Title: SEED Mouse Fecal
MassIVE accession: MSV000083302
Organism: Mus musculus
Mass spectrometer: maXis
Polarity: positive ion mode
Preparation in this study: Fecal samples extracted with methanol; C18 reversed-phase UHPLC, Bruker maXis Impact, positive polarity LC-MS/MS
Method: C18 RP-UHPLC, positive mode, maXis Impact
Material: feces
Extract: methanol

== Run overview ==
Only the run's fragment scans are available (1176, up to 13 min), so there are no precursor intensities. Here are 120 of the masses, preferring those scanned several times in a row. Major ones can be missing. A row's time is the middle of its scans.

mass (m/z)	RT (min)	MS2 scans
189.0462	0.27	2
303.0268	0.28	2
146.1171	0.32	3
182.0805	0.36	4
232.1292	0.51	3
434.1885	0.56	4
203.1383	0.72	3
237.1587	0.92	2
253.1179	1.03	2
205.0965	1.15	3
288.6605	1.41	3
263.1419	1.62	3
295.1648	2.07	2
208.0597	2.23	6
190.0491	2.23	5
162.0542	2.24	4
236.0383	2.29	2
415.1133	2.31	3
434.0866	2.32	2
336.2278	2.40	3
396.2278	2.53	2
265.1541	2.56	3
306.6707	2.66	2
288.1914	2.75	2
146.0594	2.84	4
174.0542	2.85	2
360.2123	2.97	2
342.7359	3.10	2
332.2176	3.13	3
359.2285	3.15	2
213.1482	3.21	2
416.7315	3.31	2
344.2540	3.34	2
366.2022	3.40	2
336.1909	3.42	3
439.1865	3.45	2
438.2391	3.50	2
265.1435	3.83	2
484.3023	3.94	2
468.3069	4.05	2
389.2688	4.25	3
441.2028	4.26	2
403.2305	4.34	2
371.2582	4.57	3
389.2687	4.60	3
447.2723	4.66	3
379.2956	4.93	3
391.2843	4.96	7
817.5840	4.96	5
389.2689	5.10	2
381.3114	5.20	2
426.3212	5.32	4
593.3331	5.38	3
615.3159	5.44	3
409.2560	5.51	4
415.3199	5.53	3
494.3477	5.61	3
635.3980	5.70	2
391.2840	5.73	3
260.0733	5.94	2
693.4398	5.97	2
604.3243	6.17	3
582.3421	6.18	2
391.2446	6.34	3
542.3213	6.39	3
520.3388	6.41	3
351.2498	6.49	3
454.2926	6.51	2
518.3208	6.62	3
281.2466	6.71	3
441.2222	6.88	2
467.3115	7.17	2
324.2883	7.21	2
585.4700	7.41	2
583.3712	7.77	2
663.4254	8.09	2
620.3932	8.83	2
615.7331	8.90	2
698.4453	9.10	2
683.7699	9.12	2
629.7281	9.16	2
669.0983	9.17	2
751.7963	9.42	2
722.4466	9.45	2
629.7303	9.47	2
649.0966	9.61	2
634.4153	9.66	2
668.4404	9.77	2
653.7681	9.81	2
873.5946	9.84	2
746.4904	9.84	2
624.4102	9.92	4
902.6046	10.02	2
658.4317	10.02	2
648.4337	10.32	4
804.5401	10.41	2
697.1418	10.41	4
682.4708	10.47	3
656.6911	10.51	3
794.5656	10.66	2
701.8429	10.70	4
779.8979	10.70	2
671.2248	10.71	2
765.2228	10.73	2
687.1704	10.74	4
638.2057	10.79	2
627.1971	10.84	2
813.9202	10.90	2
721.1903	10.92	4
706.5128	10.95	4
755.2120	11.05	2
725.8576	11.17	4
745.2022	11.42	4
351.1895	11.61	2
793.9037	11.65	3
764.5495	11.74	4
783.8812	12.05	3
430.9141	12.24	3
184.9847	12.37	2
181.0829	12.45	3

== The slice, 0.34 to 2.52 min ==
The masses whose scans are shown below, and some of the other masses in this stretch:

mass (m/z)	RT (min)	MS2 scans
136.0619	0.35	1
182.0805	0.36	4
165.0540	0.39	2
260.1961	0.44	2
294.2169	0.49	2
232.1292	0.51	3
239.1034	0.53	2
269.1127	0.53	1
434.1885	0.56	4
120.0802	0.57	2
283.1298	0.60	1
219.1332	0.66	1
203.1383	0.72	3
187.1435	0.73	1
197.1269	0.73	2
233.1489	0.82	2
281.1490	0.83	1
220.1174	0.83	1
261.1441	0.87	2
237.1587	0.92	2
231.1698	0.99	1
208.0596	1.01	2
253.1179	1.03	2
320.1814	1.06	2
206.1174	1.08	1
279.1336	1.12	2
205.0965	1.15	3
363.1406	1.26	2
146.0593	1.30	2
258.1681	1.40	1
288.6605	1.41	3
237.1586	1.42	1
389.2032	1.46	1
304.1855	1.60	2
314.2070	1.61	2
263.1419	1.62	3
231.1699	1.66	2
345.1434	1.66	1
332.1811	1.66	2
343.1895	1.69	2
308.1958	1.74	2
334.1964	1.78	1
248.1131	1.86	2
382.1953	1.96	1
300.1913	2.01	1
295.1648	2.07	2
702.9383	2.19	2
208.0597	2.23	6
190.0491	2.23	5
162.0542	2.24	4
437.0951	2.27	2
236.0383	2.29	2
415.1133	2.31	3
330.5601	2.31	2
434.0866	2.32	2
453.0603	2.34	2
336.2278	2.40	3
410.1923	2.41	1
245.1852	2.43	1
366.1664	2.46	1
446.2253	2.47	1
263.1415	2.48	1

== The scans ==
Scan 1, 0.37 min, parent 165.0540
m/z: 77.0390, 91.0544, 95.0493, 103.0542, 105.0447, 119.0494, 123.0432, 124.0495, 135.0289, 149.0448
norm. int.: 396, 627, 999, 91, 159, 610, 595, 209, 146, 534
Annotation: Assigned ions: 119.0494 C8H7O+, 95.0493 C6H7O+, 91.0544 C7H7+. The ion is C9H9O3+. (p = 1.00)

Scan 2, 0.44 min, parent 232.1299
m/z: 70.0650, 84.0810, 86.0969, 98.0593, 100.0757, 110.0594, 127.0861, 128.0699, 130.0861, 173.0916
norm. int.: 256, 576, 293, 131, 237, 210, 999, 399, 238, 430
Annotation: Ion formula probably C9H18N3O4+. This spectrum alone may not be enough to confirm it. (p = 0.75).
Chance of each structure for C9H17N3O4 [M+H]+: N-acetylhomocitrulline, CC(=O)NC(CCCCNC(N)=O)C(=O)O, p=0.35; something else, p=0.65

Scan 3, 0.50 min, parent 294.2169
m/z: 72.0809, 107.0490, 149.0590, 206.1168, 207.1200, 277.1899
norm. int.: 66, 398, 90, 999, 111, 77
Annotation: Peaks explained: 277.1899 C16H25N2O2+, 206.1168 C12H16NO2+, 149.0590 C9H9O2+. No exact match. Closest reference: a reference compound, NCCCCNCCCNC(=O)C=Cc1ccccc1 ([M+H]+ 276.2070), shifted by +18.0106 (+H2O). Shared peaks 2, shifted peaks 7. That gives C16H28N3O2+. Treat the relationship as a lead only.

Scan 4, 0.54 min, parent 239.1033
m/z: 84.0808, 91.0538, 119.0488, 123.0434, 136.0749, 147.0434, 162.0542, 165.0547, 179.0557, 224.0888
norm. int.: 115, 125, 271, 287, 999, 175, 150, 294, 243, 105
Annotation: Characteristic ions: 136.0749 tyrosine immonium. Level 2: Gly-Tyr | C11H14N2O4 | [M+H]+ | NCC(O)=NC(Cc1ccc(O)cc1)C(=O)O. Compound class: Organic acids and derivatives > Carboxylic acids and derivatives.

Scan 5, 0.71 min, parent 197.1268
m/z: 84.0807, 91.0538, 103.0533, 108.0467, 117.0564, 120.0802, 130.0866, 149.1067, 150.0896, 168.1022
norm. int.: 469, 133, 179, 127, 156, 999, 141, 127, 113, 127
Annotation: Ion formula probably C10H17N2O2+. This scan alone may not settle the call. (p = 0.73).
Chance of each structure for C10H13NO2 [M+NH4]+: Methyl l-phenylalaninate, COC(=O)C(N)Cc1ccccc1, p=0.27; something else, p=0.73

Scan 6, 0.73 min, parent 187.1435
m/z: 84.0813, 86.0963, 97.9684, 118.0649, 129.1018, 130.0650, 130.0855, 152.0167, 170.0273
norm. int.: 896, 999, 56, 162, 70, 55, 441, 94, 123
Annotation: Assigned product ions: 130.0855 C6H12NO2+, 129.1018 C6H13N2O+, 86.0963 C5H12N+, 84.0813 C5H10N+. The ion is C9H19N2O2+. (p = 0.99)

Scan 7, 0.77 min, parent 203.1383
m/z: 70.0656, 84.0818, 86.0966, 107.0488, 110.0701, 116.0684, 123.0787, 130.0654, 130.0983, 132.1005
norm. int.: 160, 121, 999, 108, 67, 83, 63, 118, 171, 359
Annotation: Fragment formulas: 132.1005 C6H14NO2+, 107.0488 C7H7O+, 86.0966 C5H12N+, 70.0656 C4H8N+. The ion is C9H19N2O3+. (p = 1.00). Likely class: Carboxylic acids and derivatives.
Chance of each structure for C9H18N2O3 [M+H]+: Ala-Ile, CCC(C)C(NC(=O)C(C)N)C(=O)O, p=0.12; Ala-Leu, CC(C)CC(NC(=O)C(C)N)C(=O)O, p=0.06; something else, p=0.82

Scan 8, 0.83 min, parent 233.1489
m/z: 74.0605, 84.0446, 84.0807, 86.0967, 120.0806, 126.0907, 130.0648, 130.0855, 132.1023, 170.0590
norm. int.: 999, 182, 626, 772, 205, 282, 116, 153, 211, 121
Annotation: Fragments: 132.1023 C6H14NO2+, 126.0907 C7H12NO+, 120.0806 C8H10N+, 86.0967 C5H12N+, 84.0807 C5H10N+, 74.0605 C3H8NO+. C10H21N2O4+; most likely C10H20N2O4 as [M+H]+. No structure assigned. (p = 0.94). Likely class: Carboxylic acids and derivatives.
Chance of each structure for C10H20N2O4 [M+H]+: Thr-Ile, CCC(C)C(NC(=O)C(N)C(C)O)C(=O)O, p=0.18; Threonylleucine, CC(C)CC(NC(=O)C(N)C(C)O)C(=O)O, p=0.06; something else, p=0.76

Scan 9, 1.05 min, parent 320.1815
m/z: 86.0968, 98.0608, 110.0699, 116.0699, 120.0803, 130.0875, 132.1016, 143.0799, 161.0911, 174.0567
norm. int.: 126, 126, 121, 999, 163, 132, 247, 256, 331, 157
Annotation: Assigned ions: 161.0911 C6H13N2O3+, 143.0799 C6H11N2O2+, 132.1016 C6H14NO2+, 120.0803 C8H10N+, 116.0699 C5H10NO2+, 86.0968 C5H12N+. C13H26N3O6+; most likely C13H25N3O6 as [M+H]+. No structure assigned. (p = 0.94). Likely class: Carboxylic acids and derivatives.
Chance of each structure for C13H25N3O6 [M+H]+: Ser-Thr-Ile, CCC(C)C(NC(=O)C(NC(=O)C(N)CO)C(C)O)C(=O)O, p=0.10; Ser-Thr-Leu, CC(C)CC(NC(=O)C(NC(=O)C(N)CO)C(C)O)C(=O)O, p=0.10; something else, p=0.80

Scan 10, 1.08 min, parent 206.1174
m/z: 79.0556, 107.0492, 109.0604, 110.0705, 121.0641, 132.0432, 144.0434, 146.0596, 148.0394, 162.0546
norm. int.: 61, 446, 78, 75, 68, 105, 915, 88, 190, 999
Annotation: The ion is C12H16NO2+. (p = 0.97)

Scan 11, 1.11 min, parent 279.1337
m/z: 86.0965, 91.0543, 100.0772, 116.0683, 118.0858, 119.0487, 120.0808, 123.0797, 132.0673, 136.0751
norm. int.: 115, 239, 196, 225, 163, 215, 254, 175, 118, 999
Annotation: Assigned product ions: 136.0751 C8H10NO+, 120.0808 C8H10N+. C14H19N2O4+; most likely C14H18N2O4 as [M+H]+. No structure assigned. (p = 0.81). Likely class: Carboxylic acids and derivatives.
Chance of each structure for C14H18N2O4 [M+H]+: tyrosyl-proline, NC(Cc1ccc(O)cc1)C(=O)N1CCCC1C(=O)O, p=0.21; something else, p=0.79

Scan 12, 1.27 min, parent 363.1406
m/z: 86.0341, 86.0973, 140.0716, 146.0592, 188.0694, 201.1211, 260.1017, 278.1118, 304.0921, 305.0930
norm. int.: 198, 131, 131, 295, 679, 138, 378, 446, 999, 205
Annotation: Unassigned.

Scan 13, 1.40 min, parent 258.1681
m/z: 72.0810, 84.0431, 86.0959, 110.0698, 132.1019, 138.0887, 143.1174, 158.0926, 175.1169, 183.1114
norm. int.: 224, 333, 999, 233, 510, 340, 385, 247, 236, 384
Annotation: Ion formula probably C13H24NO4+. This spectrum alone may not be enough to confirm it. (p = 0.54).
Chance of each structure for C13H23NO4 [M+H]+: 4-oxo-4-(2,2,6,6-tetramethylpiperidin-4-yl)oxybutanoic acid, CC1(C)CC(OC(=O)CCC(=O)O)CC(C)(C)N1, p=0.19; something else, p=0.81

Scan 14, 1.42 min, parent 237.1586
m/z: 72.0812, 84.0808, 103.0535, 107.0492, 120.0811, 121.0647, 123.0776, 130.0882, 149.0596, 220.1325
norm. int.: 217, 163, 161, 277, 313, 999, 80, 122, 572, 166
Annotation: Peaks explained: 149.0596 C9H9O2+, 121.0647 C8H9O+, 120.0811 C8H10N+. C13H21N2O2+; most likely C13H20N2O2 as [M+H]+. No structure assigned. (p = 0.95). Likely class: Benzene and substituted derivatives.
Chance of each structure for C13H20N2O2 [M+H]+: NCCCCNC(=O)CCc1cccc(O)c1 (in silico), p=0.17; N-(4-aminobutyl)-3-(2-hydroxyphenyl)propanamide, NCCCCNC(=O)CCc1ccccc1O, p=0.05; something else, p=0.78

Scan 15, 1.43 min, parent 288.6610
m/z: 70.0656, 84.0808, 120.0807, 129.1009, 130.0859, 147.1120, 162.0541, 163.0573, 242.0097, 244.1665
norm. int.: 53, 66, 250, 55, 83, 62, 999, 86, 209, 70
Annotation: By mass alone: 84.0808 C5H10N+, 70.0656 C4H8N+.

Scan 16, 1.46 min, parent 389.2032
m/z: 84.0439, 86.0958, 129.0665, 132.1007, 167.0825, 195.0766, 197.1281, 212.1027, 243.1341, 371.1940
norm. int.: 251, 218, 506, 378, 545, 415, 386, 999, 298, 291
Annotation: Assigned ions: 243.1341 C11H19N2O4+, 212.1027 C9H14N3O3+, 197.1281 C10H17N2O2+, 195.0766 C9H11N2O3+, 132.1007 C6H14NO2+, 84.0439 C4H6NO+. Tentatively Glu-Gln-Leu, CC(C)CC(NC(=O)C(CCC(N)=O)NC(=O)C(N)CCC(=O)O)C(=O)O or a related isomer (C16H28N4O7, [M+H]+). (p = 0.51).
Chance of each structure for C16H28N4O7 [M+H]+: Glu-Gln-Leu, CC(C)CC(NC(=O)C(CCC(N)=O)NC(=O)C(N)CCC(=O)O)C(=O)O, p=0.19; Gln-Glu-Ile, CCC(C)C(NC(=O)C(CCC(=O)O)NC(=O)C(N)CCC(N)=O)C(=O)O, p=0.06; Gln-Glu-Leu, CC(C)CC(NC(=O)C(CCC(=O)O)NC(=O)C(N)CCC(N)=O)C(=O)O, p=0.05; Glu-Gln-Ile, CCC(C)C(NC(=O)C(CCC(N)=O)NC(=O)C(N)CCC(=O)O)C(=O)O, p=0.04; something else, p=0.66

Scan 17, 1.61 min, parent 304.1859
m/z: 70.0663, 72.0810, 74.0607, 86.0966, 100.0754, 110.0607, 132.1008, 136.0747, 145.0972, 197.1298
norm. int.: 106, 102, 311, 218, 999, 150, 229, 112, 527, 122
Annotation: C13H26N3O5+; most likely C13H25N3O5 as [M+H]+. No structure assigned. This scan alone may not settle the call. (p = 0.73)

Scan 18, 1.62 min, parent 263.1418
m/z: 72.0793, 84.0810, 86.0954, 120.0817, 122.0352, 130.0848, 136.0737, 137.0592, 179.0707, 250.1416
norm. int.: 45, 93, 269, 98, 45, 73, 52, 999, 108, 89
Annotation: C11H23N2O3S+; most likely C11H22N2O3S as [M+H]+. No structure assigned. (p = 0.89) Likely class: Carboxylic acids and derivatives. This scan alone may not settle the call.

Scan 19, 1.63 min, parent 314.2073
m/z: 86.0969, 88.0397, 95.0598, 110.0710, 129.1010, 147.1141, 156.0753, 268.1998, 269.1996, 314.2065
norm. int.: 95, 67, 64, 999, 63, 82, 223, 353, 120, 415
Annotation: Assigned product ions: 268.1998 C14H26N3O2+, 156.0753 C6H10N3O2+, 110.0710 C5H8N3+, 86.0969 C5H12N+. The ion is C15H28N3O4+. (p = 0.99)

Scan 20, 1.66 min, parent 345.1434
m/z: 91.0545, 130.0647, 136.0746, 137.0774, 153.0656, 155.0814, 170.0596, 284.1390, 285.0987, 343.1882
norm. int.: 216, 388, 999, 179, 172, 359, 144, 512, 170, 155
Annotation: Tentatively Tyr-Tyr, NC(Cc1ccc(O)cc1)C(=O)NC(Cc1ccc(O)cc1)C(=O)O or a related isomer (C18H20N2O5, [M+H]+). (p = 0.68) Likely class: Carboxylic acids and derivatives. This scan alone may not settle the call.

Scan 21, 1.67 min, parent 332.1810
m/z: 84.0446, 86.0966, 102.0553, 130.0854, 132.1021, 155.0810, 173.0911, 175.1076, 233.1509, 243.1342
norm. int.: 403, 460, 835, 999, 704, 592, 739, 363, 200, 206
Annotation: Peaks explained: 130.0854 C6H12NO2+, 102.0553 C4H8NO2+. C14H26N3O6+; most likely C14H25N3O6 as [M+H]+. No structure assigned. (p = 0.84)

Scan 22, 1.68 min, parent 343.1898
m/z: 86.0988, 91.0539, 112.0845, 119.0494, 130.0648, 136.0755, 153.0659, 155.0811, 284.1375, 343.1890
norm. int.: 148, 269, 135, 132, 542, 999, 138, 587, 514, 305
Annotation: By mass alone: 136.0755 C8H10NO+, 130.0648 C9H8N+, 91.0539 C7H7+. Possible markers: 136.0755 (tyrosine immonium), 130.0648 (indole methylene), 91.0539 (benzyl or tropylium).

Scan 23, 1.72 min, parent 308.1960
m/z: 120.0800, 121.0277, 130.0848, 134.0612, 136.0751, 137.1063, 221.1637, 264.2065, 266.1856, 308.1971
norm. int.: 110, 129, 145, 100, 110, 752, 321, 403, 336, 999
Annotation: Assigned product ions: 264.2065 C15H26N3O+, 137.1063 C8H13N2+. C16H26N3O3+; most likely C16H25N3O3 as [M+H]+. No structure assigned. (p = 0.77) Likely class: Carboxylic acids and derivatives.

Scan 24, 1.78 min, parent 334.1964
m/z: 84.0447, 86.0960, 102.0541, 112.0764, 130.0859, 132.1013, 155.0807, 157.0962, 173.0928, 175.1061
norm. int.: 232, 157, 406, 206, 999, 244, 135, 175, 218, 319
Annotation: By mass alone: 102.0541 C4H8NO2+, 86.0960 C5H12N+, 84.0447 C4H6NO+. Possible markers: 86.0960 (leucine or isoleucine immonium), 84.0447 (glutamate or glutamine fragment). Candidate ion formulas, none certain: C14H28N3O6+ 0.16.

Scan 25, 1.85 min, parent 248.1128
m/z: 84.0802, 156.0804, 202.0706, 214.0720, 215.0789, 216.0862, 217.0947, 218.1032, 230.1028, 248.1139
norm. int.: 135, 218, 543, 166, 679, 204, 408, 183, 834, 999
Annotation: Neutral losses: H2O to 230.1028, CH4O to 216.0862, C2H6O to 202.0706. Fragment formulas: 230.1028 C11H12N5O+, 202.0706 C9H8N5O+. C11H14N5O2+; most likely C11H13N5O2 as [M+H]+. No structure assigned. (p = 0.82).
Chance of each structure for C11H13N5O2 [M+H]+: CC(CO)c1cn2c3nc[nH]c3c(=O)n(C)c2n1 (in silico), p=0.14; something else, p=0.86

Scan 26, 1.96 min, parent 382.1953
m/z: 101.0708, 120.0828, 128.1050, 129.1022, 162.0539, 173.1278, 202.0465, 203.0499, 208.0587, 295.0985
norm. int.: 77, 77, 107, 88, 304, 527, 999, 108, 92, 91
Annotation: By mass alone: 129.1022 C6H13N2O+, 101.0708 C4H9N2O+.

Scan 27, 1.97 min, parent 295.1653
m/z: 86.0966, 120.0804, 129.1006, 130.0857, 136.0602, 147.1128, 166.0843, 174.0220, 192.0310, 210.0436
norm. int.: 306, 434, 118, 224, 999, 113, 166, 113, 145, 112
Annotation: Likely H-Leu-Tyr-OH, CC(C)CC(N)C(=O)NC(Cc1ccc(O)cc1)C(=O)O or a close isomer (C15H22N2O4, [M+H]+). This scan alone may not settle the call. (p = 0.72).
Chance of each structure for C15H22N2O4 [M+H]+: H-Leu-Tyr-OH, CC(C)CC(N)C(=O)NC(Cc1ccc(O)cc1)C(=O)O, p=0.41; Ile-Tyr, CCC(C)C(N)C(=O)NC(Cc1ccc(O)cc1)C(=O)O, p=0.07; something else, p=0.52

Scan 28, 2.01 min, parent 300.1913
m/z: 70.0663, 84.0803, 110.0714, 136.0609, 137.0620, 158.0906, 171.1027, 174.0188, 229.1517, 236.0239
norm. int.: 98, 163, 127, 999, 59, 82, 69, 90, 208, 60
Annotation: Ion formula probably C14H26N3O4+. This spectrum alone may not be enough to confirm it. (p = 0.75)

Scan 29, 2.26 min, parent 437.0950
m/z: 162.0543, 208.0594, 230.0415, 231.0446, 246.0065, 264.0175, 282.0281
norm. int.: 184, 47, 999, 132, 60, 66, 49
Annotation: Fragment formulas: 230.0415 C10H9NNaO4+, 162.0543 C9H8NO2+. Ion formula probably C20H18N2NaO8+. (p = 0.87)

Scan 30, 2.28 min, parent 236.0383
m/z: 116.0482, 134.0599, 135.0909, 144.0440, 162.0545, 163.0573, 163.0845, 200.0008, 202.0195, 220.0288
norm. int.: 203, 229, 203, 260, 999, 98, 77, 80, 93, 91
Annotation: Candidate ion formulas, none certain: C8H11FNO4S+ 0.72; C11H10NO3S+ 0.27. Top candidate: [M+H]+ of C8H10FNO4S. If C8H11FNO4S+: assigned ions: 162.0545 C6H9FNO3+, 144.0440 C6H7FNO2+, 116.0482 C8H6N+.

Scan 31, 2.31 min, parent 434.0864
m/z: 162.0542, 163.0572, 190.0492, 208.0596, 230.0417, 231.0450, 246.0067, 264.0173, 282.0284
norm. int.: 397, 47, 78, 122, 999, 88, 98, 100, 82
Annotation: Candidate ion formulas, none certain: C15H20N3O10S+ 0.35.

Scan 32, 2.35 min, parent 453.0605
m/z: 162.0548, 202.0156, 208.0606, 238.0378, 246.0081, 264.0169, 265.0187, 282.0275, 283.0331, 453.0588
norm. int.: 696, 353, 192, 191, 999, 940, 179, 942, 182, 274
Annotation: No confident match or formula.

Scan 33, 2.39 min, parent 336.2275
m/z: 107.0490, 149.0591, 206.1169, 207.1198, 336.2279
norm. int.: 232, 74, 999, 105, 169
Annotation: Fragments: 206.1169 C12H16NO2+, 149.0591 C9H9O2+, 107.0490 C7H7O+. C18H30N3O3+; most likely C18H29N3O3 as [M+H]+. No structure assigned. (p = 0.99). Likely class: Phenols.
Chance of each structure for C18H29N3O3 [M+H]+: CC(=O)NCCCCNCCCNC(=O)CCc1ccc(O)cc1 (in silico), p=0.22; something else, p=0.78

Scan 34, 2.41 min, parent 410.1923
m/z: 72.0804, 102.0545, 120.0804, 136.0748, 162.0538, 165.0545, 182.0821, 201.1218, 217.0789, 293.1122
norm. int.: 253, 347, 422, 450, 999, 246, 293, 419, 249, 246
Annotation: Peaks explained: 162.0538 C9H8NO2+, 136.0748 C8H10NO+. C19H28N3O7+; most likely C19H27N3O7 as [M+H]+. No structure assigned. (p = 0.92).
Chance of each structure for C19H27N3O7 [M+H]+: Val-Glu-Tyr, CC(C)C(N)C(=O)NC(CCC(=O)O)C(=O)NC(Cc1ccc(O)cc1)C(=O)O, p=0.10; Glu-Val-Tyr, CC(C)C(NC(=O)C(N)CCC(=O)O)C(=O)NC(Cc1ccc(O)cc1)C(=O)O, p=0.07; something else, p=0.83

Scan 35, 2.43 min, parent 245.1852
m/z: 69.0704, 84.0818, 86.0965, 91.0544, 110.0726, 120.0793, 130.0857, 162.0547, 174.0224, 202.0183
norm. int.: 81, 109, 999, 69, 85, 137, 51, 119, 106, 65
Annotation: Assigned product ions: 120.0793 C8H10N+, 86.0965 C5H12N+, 69.0704 C5H9+. C12H25N2O3+; most likely C12H24N2O3 as [M+H]+. No structure assigned. (p = 0.92). Likely class: Carboxylic acids and derivatives.
Chance of each structure for C12H24N2O3 [M+H]+: Leucylleucine, CC(C)CC(N)C(=O)NC(CC(C)C)C(=O)O, p=0.07; H-Leu-Ile-OH, CCC(C)C(NC(=O)C(N)CC(C)C)C(=O)O, p=0.05; something else, p=0.88

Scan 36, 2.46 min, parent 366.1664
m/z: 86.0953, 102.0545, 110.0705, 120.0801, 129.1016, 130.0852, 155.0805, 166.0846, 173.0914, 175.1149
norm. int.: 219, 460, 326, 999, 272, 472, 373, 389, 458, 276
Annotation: Assigned ions: 130.0852 C6H12NO2+, 120.0801 C8H10N+, 102.0545 C4H8NO2+. Tentatively Ala-Phe-Glu, CC(N)C(=O)NC(Cc1ccccc1)C(=O)NC(CCC(=O)O)C(=O)O or a related isomer (C17H23N3O6, [M+H]+). (p = 0.52)

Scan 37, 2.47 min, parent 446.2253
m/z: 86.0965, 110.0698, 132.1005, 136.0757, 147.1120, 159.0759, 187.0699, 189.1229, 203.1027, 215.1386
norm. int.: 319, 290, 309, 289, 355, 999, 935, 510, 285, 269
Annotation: By mass alone: 147.1120 C6H15N2O2+, 136.0757 C8H10NO+, 86.0965 C5H12N+. Possible markers: 136.0757 (tyrosine immonium), 86.0965 (leucine or isoleucine immonium).

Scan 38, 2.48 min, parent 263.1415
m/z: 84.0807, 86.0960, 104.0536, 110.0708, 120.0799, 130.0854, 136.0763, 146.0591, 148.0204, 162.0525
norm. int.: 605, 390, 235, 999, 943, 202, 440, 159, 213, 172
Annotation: The ion is C11H23N2O3S+. This scan alone may not settle the call.

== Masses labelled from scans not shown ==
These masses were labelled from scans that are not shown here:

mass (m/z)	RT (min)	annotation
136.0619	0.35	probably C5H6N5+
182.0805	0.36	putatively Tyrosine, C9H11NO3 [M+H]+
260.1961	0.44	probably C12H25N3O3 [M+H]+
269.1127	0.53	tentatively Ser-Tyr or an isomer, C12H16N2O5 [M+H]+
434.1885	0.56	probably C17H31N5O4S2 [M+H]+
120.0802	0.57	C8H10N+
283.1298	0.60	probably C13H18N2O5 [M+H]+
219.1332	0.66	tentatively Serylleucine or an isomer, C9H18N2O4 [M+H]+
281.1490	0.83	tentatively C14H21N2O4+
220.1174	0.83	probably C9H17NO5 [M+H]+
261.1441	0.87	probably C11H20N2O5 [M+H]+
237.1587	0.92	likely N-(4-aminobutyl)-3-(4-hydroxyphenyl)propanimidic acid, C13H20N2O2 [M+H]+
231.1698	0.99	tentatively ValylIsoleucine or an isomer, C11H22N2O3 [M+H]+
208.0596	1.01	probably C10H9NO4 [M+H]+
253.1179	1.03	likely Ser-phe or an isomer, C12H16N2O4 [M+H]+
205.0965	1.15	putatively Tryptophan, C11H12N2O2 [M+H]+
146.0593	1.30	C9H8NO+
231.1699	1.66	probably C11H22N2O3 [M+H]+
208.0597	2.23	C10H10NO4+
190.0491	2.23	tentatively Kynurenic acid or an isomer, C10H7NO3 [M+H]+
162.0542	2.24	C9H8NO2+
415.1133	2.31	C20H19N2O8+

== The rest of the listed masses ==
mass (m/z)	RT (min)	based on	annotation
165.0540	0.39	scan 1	C9H9O3+
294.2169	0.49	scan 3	C16H28N3O2+
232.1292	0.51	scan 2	tentatively C9H18N3O4+
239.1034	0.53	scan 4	putatively Gly-Tyr, C11H14N2O4 [M+H]+
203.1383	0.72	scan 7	C9H19N2O3+
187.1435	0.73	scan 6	C9H19N2O2+
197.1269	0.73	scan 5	tentatively C10H17N2O2+
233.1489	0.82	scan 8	probably C10H20N2O4 [M+H]+
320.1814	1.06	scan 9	probably C13H25N3O6 [M+H]+
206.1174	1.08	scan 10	C12H16NO2+
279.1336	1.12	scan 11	probably C14H18N2O4 [M+H]+
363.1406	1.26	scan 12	unlabelled
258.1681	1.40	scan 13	tentatively C13H24NO4+
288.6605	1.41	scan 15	unlabelled
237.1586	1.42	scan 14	probably C13H20N2O2 [M+H]+
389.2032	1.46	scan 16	tentatively Glu-Gln-Leu or an isomer, C16H28N4O7 [M+H]+
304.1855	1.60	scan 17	probably C13H25N3O5 [M+H]+
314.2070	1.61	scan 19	C15H28N3O4+
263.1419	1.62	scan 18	probably C11H22N2O3S [M+H]+
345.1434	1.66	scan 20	tentatively Tyr-Tyr or an isomer, C18H20N2O5 [M+H]+
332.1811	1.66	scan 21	probably C14H25N3O6 [M+H]+
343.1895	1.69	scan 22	unlabelled
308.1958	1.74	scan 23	probably C16H25N3O3 [M+H]+
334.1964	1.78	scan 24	unlabelled
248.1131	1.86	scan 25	probably C11H13N5O2 [M+H]+
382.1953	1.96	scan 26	unlabelled
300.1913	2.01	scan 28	tentatively C14H26N3O4+
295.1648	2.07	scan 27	likely H-Leu-Tyr-OH or an isomer, C15H22N2O4 [M+H]+
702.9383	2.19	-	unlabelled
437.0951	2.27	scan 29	tentatively C20H18N2NaO8+
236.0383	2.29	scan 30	unlabelled
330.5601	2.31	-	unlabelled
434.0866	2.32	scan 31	unlabelled
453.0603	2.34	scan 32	unlabelled
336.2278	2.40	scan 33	probably C18H29N3O3 [M+H]+
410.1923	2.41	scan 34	probably C19H27N3O7 [M+H]+
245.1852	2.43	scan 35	probably C12H24N2O3 [M+H]+
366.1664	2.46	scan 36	tentatively Ala-Phe-Glu or an isomer, C17H23N3O6 [M+H]+
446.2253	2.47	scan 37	unlabelled
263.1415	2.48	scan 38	probably C11H23N2O3S+